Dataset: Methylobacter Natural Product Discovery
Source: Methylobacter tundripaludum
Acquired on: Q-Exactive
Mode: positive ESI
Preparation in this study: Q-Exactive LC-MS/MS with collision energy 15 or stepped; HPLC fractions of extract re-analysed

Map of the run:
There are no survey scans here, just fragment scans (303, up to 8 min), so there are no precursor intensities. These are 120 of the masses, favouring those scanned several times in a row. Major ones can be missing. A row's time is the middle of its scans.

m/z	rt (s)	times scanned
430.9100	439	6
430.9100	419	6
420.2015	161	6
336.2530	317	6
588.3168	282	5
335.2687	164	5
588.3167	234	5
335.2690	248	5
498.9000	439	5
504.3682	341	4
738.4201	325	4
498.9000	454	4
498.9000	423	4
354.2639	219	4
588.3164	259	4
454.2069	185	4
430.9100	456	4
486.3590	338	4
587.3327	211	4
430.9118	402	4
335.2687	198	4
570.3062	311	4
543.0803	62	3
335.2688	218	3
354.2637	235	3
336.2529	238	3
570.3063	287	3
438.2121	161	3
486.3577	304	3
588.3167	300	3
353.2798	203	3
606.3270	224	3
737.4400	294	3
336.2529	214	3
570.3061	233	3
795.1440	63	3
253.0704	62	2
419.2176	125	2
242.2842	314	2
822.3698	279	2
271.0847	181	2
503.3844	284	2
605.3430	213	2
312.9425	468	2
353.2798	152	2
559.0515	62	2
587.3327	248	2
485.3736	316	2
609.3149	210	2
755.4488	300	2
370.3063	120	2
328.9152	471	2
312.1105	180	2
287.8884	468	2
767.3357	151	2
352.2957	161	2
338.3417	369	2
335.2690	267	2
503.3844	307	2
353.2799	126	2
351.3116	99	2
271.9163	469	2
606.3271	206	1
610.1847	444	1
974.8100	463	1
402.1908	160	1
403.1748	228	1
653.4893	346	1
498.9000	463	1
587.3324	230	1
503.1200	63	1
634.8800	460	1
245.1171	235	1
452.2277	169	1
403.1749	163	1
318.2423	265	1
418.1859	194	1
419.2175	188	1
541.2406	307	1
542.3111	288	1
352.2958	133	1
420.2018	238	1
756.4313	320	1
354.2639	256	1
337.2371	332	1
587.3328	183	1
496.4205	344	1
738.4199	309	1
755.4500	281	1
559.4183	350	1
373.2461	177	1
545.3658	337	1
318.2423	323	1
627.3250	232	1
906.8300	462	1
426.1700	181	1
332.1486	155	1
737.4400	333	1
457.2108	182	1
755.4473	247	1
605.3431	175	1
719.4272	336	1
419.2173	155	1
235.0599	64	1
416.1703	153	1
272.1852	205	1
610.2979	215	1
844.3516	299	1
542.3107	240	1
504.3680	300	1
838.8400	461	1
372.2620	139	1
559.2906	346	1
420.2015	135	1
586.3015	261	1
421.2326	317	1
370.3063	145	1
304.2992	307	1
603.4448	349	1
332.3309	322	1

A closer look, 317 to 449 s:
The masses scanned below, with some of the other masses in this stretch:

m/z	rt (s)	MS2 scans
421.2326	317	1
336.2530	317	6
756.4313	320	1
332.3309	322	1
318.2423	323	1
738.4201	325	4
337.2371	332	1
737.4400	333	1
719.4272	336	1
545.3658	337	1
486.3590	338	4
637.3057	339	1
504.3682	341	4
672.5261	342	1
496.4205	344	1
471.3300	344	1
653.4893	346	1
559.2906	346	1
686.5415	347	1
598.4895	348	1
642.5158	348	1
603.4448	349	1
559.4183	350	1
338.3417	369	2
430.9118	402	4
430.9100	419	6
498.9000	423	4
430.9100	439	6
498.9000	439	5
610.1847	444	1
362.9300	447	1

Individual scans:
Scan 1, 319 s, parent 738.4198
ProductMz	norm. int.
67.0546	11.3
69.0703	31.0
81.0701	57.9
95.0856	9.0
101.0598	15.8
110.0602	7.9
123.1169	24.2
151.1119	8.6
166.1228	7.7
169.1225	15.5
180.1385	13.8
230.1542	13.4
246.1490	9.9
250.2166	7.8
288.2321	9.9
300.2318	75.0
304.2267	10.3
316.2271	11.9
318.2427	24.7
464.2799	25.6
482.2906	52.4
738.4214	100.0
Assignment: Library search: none. Formula candidates: C42H60NO10+, score 0.66. If right, neutral C42H59NO10, [M+H]+. Under C42H60NO10+: fragments: 482.2906 C29H40NO5+, 464.2799 C29H38NO4+, 318.2427 C20H32NO2+, 316.2271 C20H30NO2+, 304.2267 C19H30NO2+, 300.2318 C20H30NO+, 288.2321 C19H30NO+, 250.2166 C16H28NO+, 246.1490 C15H20NO2+, 230.1542 C15H20NO+, 180.1385 C11H18NO+, 169.1225 C10H17O2+, 166.1228 C10H16NO+, 151.1119 C10H15O+, 123.1169 C9H15+, 110.0602 C6H8NO+, 101.0598 C5H9O2+, 95.0856 C7H11+, 81.0701 C6H9+, 69.0703 C5H9+, 67.0546 C5H7+.

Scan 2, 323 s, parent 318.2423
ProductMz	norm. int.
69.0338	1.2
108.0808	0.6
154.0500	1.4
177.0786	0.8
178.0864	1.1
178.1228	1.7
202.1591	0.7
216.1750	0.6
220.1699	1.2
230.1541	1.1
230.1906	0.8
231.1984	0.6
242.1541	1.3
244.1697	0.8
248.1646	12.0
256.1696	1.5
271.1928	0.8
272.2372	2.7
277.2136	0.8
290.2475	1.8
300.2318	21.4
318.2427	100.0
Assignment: The ion is C20H32NO2+.
Annotated peaks:
- 69.0338 C4H5O+
- 178.0864 C10H12NO2+
- 178.1228 C11H16NO+
- 220.1699 C14H22NO+
- 230.1541 C15H20NO+
- 248.1646 C15H22NO2+
- 256.1696 C17H22NO+
- 272.2372 C19H30N+
- 290.2475 C19H32NO+
- 300.2318 C20H30NO+
- 318.2427 precursor

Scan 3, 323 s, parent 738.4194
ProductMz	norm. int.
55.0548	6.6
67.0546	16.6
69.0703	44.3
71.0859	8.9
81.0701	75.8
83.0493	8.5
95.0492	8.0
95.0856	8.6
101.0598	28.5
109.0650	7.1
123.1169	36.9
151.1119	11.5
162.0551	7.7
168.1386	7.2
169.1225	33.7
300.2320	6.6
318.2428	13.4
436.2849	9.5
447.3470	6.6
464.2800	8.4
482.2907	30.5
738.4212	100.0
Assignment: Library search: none. Formula candidates: C42H60NO10+, score 0.56. If right, neutral C42H59NO10, [M+H]+. Under C42H60NO10+: assigned ions: 482.2907 C29H40NO5+, 464.2800 C29H38NO4+, 447.3470 C28H47O4+, 436.2849 C28H38NO3+, 318.2428 C20H32NO2+, 300.2320 C20H30NO+, 169.1225 C10H17O2+, 162.0551 C9H8NO2+, 151.1119 C10H15O+, 123.1169 C9H15+, 109.0650 C7H9O+, 101.0598 C5H9O2+, 95.0856 C7H11+, 95.0492 C6H7O+, 83.0493 C5H7O+, 81.0701 C6H9+, 71.0859 C5H11+, 69.0703 C5H9+, 67.0546 C5H7+, 55.0548 C4H7+.

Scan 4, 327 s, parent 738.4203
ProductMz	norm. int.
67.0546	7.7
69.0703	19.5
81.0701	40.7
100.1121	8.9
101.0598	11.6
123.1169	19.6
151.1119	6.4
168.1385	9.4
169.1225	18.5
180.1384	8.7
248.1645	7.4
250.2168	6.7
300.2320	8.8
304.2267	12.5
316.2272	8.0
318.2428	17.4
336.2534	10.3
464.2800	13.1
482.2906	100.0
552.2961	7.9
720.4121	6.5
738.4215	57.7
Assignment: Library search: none. Formula candidates: C42H60NO10+, score 0.70. If right, neutral C42H59NO10, [M+H]+. Under C42H60NO10+: peaks explained: 720.4121 C42H58NO9+, 552.2961 C32H42NO7+, 482.2906 C29H40NO5+, 464.2800 C29H38NO4+, 336.2534 C20H34NO3+, 318.2428 C20H32NO2+, 316.2272 C20H30NO2+, 304.2267 C19H30NO2+, 300.2320 C20H30NO+, 250.2168 C16H28NO+, 248.1645 C15H22NO2+, 180.1384 C11H18NO+, 169.1225 C10H17O2+, 151.1119 C10H15O+, 123.1169 C9H15+, 101.0598 C5H9O2+, 100.1121 C6H14N+, 81.0701 C6H9+, 69.0703 C5H9+, 67.0546 C5H7+.

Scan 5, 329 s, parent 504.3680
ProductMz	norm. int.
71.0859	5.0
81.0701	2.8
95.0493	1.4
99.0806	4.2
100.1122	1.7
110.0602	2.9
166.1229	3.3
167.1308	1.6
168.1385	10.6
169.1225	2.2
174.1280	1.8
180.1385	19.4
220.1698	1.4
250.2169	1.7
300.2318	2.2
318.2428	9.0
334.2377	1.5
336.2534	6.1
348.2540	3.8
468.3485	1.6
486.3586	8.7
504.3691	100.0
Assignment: The ion is C30H50NO5+.
Annotated peaks:
- 71.0859 C5H11+
- 81.0701 C6H9+
- 95.0493 C6H7O+
- 99.0806 C6H11O+
- 100.1122 C6H14N+
- 110.0602 C6H8NO+
- 166.1229 C10H16NO+
- 169.1225 C10H17O2+
- 174.1280 C12H16N+
- 180.1385 C11H18NO+
- 220.1698 C14H22NO+
- 250.2169 C16H28NO+
- 300.2318 C20H30NO+
- 318.2428 C20H32NO2+
- 334.2377 C20H32NO3+
- 336.2534 C20H34NO3+
- 348.2540 C21H34NO3+
- 468.3485 C30H46NO3+
- 486.3586 C30H48NO4+
- 504.3691 precursor

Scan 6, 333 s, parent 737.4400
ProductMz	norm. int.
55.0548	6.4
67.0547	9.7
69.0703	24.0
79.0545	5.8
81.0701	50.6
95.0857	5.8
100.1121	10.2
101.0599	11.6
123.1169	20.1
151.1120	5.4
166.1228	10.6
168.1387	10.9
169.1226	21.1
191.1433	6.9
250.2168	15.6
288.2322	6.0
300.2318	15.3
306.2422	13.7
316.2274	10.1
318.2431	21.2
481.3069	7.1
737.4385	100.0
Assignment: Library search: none. Formula candidates: C39H65N2O9S+, score 0.12. Low-mass fragments fit 169.1226 C10H17O2+, 166.1228 C10H16NO+, 151.1120 C10H15O+, 123.1169 C9H15+, 101.0599 C5H9O2+, 100.1121 C6H14N+, 95.0857 C7H11+, 81.0701 C6H9+, 79.0545 C6H7+, 69.0703 C5H9+, 67.0547 C5H7+, 55.0548 C4H7+.

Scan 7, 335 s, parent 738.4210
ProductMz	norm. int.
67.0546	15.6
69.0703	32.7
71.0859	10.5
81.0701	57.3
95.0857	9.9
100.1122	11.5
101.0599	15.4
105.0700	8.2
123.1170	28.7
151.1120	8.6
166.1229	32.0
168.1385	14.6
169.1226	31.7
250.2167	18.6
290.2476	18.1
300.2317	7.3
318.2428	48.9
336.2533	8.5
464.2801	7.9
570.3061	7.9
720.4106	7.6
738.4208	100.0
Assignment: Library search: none. Formula candidates: C42H60NO10+, score 0.70. If right, neutral C42H59NO10, [M+H]+. Under C42H60NO10+: fragments: 720.4106 C42H58NO9+, 570.3061 C32H44NO8+, 464.2801 C29H38NO4+, 336.2533 C20H34NO3+, 318.2428 C20H32NO2+, 300.2317 C20H30NO+, 290.2476 C19H32NO+, 250.2167 C16H28NO+, 169.1226 C10H17O2+, 166.1229 C10H16NO+, 151.1120 C10H15O+, 123.1170 C9H15+, 105.0700 C8H9+, 101.0599 C5H9O2+, 100.1122 C6H14N+, 95.0857 C7H11+, 81.0701 C6H9+, 71.0859 C5H11+, 69.0703 C5H9+, 67.0546 C5H7+. Precursor loses H2O to 720.4106.

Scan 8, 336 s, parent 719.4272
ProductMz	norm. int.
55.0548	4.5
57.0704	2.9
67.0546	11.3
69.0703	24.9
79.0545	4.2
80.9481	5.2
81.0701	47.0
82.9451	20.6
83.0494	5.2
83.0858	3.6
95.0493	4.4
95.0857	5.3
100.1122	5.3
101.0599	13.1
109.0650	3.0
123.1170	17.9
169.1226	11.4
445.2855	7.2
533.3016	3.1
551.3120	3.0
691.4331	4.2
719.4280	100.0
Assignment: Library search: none. No confident formula. Low-mass fragments fit 169.1226 C10H17O2+, 123.1170 C9H15+, 109.0650 C7H9O+, 101.0599 C5H9O2+, 100.1122 C6H14N+, 95.0857 C7H11+, 95.0493 C6H7O+, 83.0858 C6H11+, 83.0494 C5H7O+, 81.0701 C6H9+, 79.0545 C6H7+, 69.0703 C5H9+, 67.0546 C5H7+, 57.0704 C4H9+, 55.0548 C4H7+.

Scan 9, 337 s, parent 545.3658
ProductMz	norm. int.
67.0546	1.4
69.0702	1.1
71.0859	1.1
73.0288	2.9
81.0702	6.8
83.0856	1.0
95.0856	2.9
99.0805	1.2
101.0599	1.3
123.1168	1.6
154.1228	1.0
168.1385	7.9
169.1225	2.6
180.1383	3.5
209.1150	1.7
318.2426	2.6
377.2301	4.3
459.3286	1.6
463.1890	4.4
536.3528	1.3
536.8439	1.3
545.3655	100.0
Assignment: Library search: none. No confident formula. Low-mass fragments fit 169.1225 C10H17O2+, 154.1228 C9H16NO+, 123.1168 C9H15+, 101.0599 C5H9O2+, 99.0805 C6H11O+, 95.0856 C7H11+, 83.0856 C6H11+, 81.0702 C6H9+, 73.0288 C3H5O2+, 71.0859 C5H11+, 69.0702 C5H9+, 67.0546 C5H7+.

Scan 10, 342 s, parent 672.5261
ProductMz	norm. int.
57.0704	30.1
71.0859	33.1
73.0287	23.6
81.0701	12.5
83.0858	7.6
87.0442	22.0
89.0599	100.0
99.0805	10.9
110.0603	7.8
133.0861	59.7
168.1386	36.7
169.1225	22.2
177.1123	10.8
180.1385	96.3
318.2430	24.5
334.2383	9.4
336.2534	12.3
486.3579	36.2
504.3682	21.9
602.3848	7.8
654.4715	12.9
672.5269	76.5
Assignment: Ion formula probably C34H74NO11+. Class: Organooxygen compounds.
Annotated peaks:
- 57.0704 C4H9+
- 71.0859 C5H11+
- 73.0287 C3H5O2+
- 81.0701 C6H9+
- 83.0858 C6H11+
- 87.0442 C4H7O2+
- 89.0599 C4H9O2+
- 99.0805 C6H11O+
- 133.0861 C6H13O3+
- 169.1225 C10H17O2+
- 177.1123 C8H17O4+
- 180.1385 C11H18NO+
- 318.2430 C20H32NO2+
- 334.2383 C20H32NO3+
- 336.2534 C20H34NO3+
- 672.5269 precursor

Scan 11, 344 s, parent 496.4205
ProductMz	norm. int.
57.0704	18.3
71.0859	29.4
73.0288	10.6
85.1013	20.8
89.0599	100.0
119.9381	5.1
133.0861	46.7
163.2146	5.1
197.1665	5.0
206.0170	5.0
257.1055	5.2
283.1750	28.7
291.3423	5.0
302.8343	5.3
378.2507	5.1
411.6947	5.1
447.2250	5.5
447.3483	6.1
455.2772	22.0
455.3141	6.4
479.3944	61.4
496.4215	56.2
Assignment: [M+NH4]+ of C26H54O7; a weak lead is 3,6,9,12,15,18-Hexaoxadotriacontan-1-ol, CCCCCCCCCCCCCCOCCOCCOCCOCCOCCOCCO or something close to it. Class: Organooxygen compounds.
Annotated peaks:
- 57.0704 C4H9+
- 71.0859 C5H11+
- 73.0288 C3H5O2+
- 85.1013 C6H13+
- 283.1750 C12H27O7+
- 479.3944 C26H55O7+
- 496.4215 precursor

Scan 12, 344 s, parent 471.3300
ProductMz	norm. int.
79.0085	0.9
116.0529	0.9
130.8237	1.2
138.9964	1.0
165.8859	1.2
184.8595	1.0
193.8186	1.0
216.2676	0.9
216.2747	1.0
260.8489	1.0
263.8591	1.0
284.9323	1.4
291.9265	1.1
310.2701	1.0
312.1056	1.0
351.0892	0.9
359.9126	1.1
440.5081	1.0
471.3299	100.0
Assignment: Ion formula probably C26H47O7+. A better scan would help confirm this.

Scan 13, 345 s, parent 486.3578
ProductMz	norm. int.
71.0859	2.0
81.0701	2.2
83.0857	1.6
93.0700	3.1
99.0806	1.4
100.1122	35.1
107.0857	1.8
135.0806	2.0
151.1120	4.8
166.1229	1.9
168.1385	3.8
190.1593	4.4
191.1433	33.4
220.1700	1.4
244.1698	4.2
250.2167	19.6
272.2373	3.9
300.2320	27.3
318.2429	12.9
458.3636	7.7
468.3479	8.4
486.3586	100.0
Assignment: The ion is C30H48NO4+.
Annotated peaks:
- 71.0859 C5H11+
- 81.0701 C6H9+
- 83.0857 C6H11+
- 93.0700 C7H9+
- 99.0806 C6H11O+
- 100.1122 C6H14N+
- 107.0857 C8H11+
- 135.0806 C9H11O+
- 151.1120 C10H15O+
- 166.1229 C10H16NO+
- 190.1593 C13H20N+
- 191.1433 C13H19O+
- 244.1698 C16H22NO+
- 250.2167 C16H28NO+
- 272.2373 C19H30N+
- 300.2320 C20H30NO+
- 318.2429 C20H32NO2+
- 458.3636 C29H48NO3+
- 468.3479 C30H46NO3+
- 486.3586 precursor

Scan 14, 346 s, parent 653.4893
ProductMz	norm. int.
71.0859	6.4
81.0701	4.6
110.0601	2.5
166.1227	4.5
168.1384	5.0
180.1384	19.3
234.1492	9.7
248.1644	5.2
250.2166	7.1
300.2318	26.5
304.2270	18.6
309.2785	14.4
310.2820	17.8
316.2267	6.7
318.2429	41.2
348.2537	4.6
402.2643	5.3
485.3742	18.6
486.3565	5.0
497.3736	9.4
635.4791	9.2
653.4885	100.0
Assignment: Ion formula probably C40H65N2O5+.
Annotated peaks:
- 71.0859 C5H11+
- 81.0701 C6H9+
- 110.0601 C6H8NO+
- 166.1227 C10H16NO+
- 180.1384 C11H18NO+
- 234.1492 C14H20NO2+
- 248.1644 C15H22NO2+
- 250.2166 C16H28NO+
- 300.2318 C20H30NO+
- 304.2270 C19H30NO2+
- 309.2785 C20H37O2+
- 316.2267 C20H30NO2+
- 318.2429 C20H32NO2+
- 348.2537 C21H34NO3+
- 402.2643 C24H36NO4+
- 485.3742 C30H49N2O3+
- 486.3565 C30H48NO4+
- 497.3736 C31H49N2O3+
- 635.4791 C40H63N2O4+
- 653.4885 precursor

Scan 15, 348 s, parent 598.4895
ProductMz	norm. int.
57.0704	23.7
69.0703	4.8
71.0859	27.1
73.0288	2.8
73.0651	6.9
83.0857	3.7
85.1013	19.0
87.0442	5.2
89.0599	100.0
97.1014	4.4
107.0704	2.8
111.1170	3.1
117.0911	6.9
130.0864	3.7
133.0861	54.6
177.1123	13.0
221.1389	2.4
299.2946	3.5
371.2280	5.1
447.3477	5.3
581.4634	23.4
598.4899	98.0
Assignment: [M+NH4]+ of C31H64O9; a weak lead is CCCCCCCCCCCCCCCOCCOCCOCCOCCOCCOCCOCCOCCO or something close to it. Class: Organooxygen compounds.
Annotated peaks:
- 57.0704 C4H9+
- 69.0703 C5H9+
- 71.0859 C5H11+
- 73.0651 C4H9O+
- 85.1013 C6H13+
- 87.0442 C4H7O2+
- 97.1014 C7H13+
- 117.0911 C6H13O2+
- 371.2280 C16H35O9+
- 581.4634 C31H65O9+
- 598.4899 precursor

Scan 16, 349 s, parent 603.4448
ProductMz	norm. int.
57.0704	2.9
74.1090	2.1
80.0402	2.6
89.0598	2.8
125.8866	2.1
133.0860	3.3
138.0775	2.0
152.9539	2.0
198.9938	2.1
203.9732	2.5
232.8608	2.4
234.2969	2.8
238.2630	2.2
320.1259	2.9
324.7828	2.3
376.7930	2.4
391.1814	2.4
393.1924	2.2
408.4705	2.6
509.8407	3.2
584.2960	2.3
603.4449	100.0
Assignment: Appears at about the same time as scan 15, and the two masses fit one molecule, C31H64O9, as [M+NH4]+ there and [M+Na]+ here. That would make the ion C31H64NaO9+.

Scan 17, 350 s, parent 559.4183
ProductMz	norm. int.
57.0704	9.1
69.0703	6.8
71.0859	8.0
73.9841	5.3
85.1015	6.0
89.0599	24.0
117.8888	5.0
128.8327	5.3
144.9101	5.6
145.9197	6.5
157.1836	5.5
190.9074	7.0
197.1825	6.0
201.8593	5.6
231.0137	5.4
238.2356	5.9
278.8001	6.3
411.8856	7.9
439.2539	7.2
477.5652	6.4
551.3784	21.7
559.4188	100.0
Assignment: The ion is C29H60NaO8+. Another ion of the same compound would help confirm this.

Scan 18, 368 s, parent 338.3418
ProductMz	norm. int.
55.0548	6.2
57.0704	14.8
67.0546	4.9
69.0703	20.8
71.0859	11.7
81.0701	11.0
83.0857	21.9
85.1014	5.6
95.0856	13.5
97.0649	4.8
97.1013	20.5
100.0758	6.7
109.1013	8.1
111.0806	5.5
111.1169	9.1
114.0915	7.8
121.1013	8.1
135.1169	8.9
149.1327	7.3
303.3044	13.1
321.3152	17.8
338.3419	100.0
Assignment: Ion C22H44NO+, likely [M+H]+ of C22H43NO; structure open.
Annotated peaks:
- 55.0548 C4H7+
- 57.0704 C4H9+
- 67.0546 C5H7+
- 69.0703 C5H9+
- 71.0859 C5H11+
- 81.0701 C6H9+
- 83.0857 C6H11+
- 85.1014 C6H13+
- 95.0856 C7H11+
- 97.0649 C6H9O+
- 97.1013 C7H13+
- 100.0758 C5H10NO+
- 109.1013 C8H13+
- 111.0806 C7H11O+
- 111.1169 C8H15+
- 114.0915 C6H12NO+
- 121.1013 C9H13+
- 135.1169 C10H15+
- 149.1327 C11H17+
- 303.3044 C22H39+
- 321.3152 C22H41O+
- 338.3419 precursor

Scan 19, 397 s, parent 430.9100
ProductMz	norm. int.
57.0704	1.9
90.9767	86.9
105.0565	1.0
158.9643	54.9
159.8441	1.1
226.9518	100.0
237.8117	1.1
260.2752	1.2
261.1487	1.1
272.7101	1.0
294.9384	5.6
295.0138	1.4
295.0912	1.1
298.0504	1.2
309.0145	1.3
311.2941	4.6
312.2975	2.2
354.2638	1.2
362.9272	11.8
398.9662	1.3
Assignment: Reads as salt cluster ion.

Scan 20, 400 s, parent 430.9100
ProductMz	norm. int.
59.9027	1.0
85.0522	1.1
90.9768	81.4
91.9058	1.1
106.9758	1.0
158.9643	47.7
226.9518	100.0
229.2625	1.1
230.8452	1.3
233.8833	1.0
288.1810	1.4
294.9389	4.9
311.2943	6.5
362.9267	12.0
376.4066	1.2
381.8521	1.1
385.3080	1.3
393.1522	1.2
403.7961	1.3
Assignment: Reads as salt cluster ion.

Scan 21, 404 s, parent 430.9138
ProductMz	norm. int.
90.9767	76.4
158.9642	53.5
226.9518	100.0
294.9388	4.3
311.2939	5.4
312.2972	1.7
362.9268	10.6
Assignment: Reads as salt cluster ion.

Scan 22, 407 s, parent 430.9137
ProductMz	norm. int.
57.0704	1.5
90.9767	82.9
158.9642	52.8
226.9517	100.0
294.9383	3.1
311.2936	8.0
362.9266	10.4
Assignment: Reads as salt cluster ion.

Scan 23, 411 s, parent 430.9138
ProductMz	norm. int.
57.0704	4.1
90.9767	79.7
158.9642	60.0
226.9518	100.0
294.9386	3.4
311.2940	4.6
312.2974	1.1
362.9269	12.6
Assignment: Reads as salt cluster ion.

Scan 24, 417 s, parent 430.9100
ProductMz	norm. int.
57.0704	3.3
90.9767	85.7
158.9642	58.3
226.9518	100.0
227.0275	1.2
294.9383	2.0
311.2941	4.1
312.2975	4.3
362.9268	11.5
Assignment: Reads as salt cluster ion.

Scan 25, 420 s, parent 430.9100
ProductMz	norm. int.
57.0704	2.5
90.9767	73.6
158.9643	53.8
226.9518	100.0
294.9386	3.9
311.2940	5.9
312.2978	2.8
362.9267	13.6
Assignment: Reads as salt cluster ion.

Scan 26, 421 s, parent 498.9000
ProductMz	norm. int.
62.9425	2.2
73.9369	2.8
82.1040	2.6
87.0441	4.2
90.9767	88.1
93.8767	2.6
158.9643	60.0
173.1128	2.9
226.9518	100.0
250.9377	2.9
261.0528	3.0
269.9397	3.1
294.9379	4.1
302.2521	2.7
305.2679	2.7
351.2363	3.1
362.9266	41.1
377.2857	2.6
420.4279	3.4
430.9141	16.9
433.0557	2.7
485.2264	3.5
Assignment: Reads as salt cluster ion.

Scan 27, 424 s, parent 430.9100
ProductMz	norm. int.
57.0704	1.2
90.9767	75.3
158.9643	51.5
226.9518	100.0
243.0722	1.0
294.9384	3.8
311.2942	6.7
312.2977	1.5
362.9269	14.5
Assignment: Reads as salt cluster ion.

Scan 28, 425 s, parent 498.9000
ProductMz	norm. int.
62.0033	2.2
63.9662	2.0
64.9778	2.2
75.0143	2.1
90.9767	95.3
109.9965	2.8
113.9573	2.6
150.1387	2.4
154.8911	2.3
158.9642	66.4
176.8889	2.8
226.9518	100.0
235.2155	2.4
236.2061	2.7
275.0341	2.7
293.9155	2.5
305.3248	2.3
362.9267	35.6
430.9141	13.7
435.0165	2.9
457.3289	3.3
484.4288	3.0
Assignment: Reads as salt cluster ion.

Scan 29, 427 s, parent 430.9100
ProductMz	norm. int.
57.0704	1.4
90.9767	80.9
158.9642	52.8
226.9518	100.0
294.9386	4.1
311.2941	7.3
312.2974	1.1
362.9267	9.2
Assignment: Reads as salt cluster ion.

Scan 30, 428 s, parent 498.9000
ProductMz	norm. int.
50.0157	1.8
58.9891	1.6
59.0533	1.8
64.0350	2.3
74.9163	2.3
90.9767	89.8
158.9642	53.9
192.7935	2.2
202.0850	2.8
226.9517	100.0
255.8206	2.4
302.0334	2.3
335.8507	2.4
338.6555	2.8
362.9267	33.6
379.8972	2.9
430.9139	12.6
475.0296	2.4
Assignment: Reads as salt cluster ion.

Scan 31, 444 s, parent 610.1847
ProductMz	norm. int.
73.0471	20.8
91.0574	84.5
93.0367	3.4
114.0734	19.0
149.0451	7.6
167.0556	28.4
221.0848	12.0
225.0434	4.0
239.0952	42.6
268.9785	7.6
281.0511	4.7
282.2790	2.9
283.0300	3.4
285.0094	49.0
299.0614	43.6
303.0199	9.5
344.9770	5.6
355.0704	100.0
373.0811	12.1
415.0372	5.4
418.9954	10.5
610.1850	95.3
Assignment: Reads as siloxane background ion.

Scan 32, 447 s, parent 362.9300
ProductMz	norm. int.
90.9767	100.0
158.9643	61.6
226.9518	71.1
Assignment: Reads as salt cluster ion.

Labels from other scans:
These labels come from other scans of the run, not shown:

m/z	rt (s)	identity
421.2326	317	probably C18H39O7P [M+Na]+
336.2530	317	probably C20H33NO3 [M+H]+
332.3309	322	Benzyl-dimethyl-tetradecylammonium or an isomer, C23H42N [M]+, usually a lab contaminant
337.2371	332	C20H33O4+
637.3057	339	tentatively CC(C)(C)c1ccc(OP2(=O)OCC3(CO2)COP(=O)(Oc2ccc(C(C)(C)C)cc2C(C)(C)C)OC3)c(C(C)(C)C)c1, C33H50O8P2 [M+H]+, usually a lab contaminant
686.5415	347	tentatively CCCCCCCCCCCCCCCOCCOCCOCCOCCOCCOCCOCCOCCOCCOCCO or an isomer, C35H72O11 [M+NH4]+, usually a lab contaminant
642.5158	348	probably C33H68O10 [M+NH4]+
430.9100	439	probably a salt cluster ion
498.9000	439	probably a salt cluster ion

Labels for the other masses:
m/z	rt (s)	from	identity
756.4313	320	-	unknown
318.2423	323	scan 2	C20H32NO2+
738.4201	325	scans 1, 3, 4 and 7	unknown
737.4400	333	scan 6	unknown
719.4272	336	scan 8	unknown
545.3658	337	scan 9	unknown
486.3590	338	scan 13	C30H48NO4+
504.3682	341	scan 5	C30H50NO5+
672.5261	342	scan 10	tentatively C34H74NO11+
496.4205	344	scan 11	tentatively 3,6,9,12,15,18-Hexaoxadotriacontan-1-ol or an isomer, C26H54O7 [M+NH4]+, usually a lab contaminant
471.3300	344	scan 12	tentatively C26H47O7+
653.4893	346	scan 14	tentatively C40H65N2O5+
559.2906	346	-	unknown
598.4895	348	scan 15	tentatively CCCCCCCCCCCCCCCOCCOCCOCCOCCOCCOCCOCCOCCO or an isomer, C31H64O9 [M+NH4]+, usually a lab contaminant
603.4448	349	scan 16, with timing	probably [M+Na]+ of the molecule that gives 598.4895 (tentatively CCCCCCCCCCCCCCCOCCOCCOCCOCCOCCOCCOCCOCCO or an isomer), usually a lab contaminant
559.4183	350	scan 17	probably C29H60NaO8+
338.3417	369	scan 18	probably C22H43NO [M+H]+
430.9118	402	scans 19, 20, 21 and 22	probably a salt cluster ion
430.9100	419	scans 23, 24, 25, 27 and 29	probably a salt cluster ion
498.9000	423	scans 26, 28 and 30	probably a salt cluster ion
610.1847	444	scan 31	probably a siloxane background ion
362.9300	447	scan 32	probably a salt cluster ion

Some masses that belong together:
- At 348 s, 2 masses probably come from one molecule, tentatively CCCCCCCCCCCCCCCOCCOCCOCCOCCOCCOCCOCCOCCO or an isomer (C31H64O9), usually a lab contaminant: 598.4895 [M+NH4]+ and 603.4448 [M+Na]+.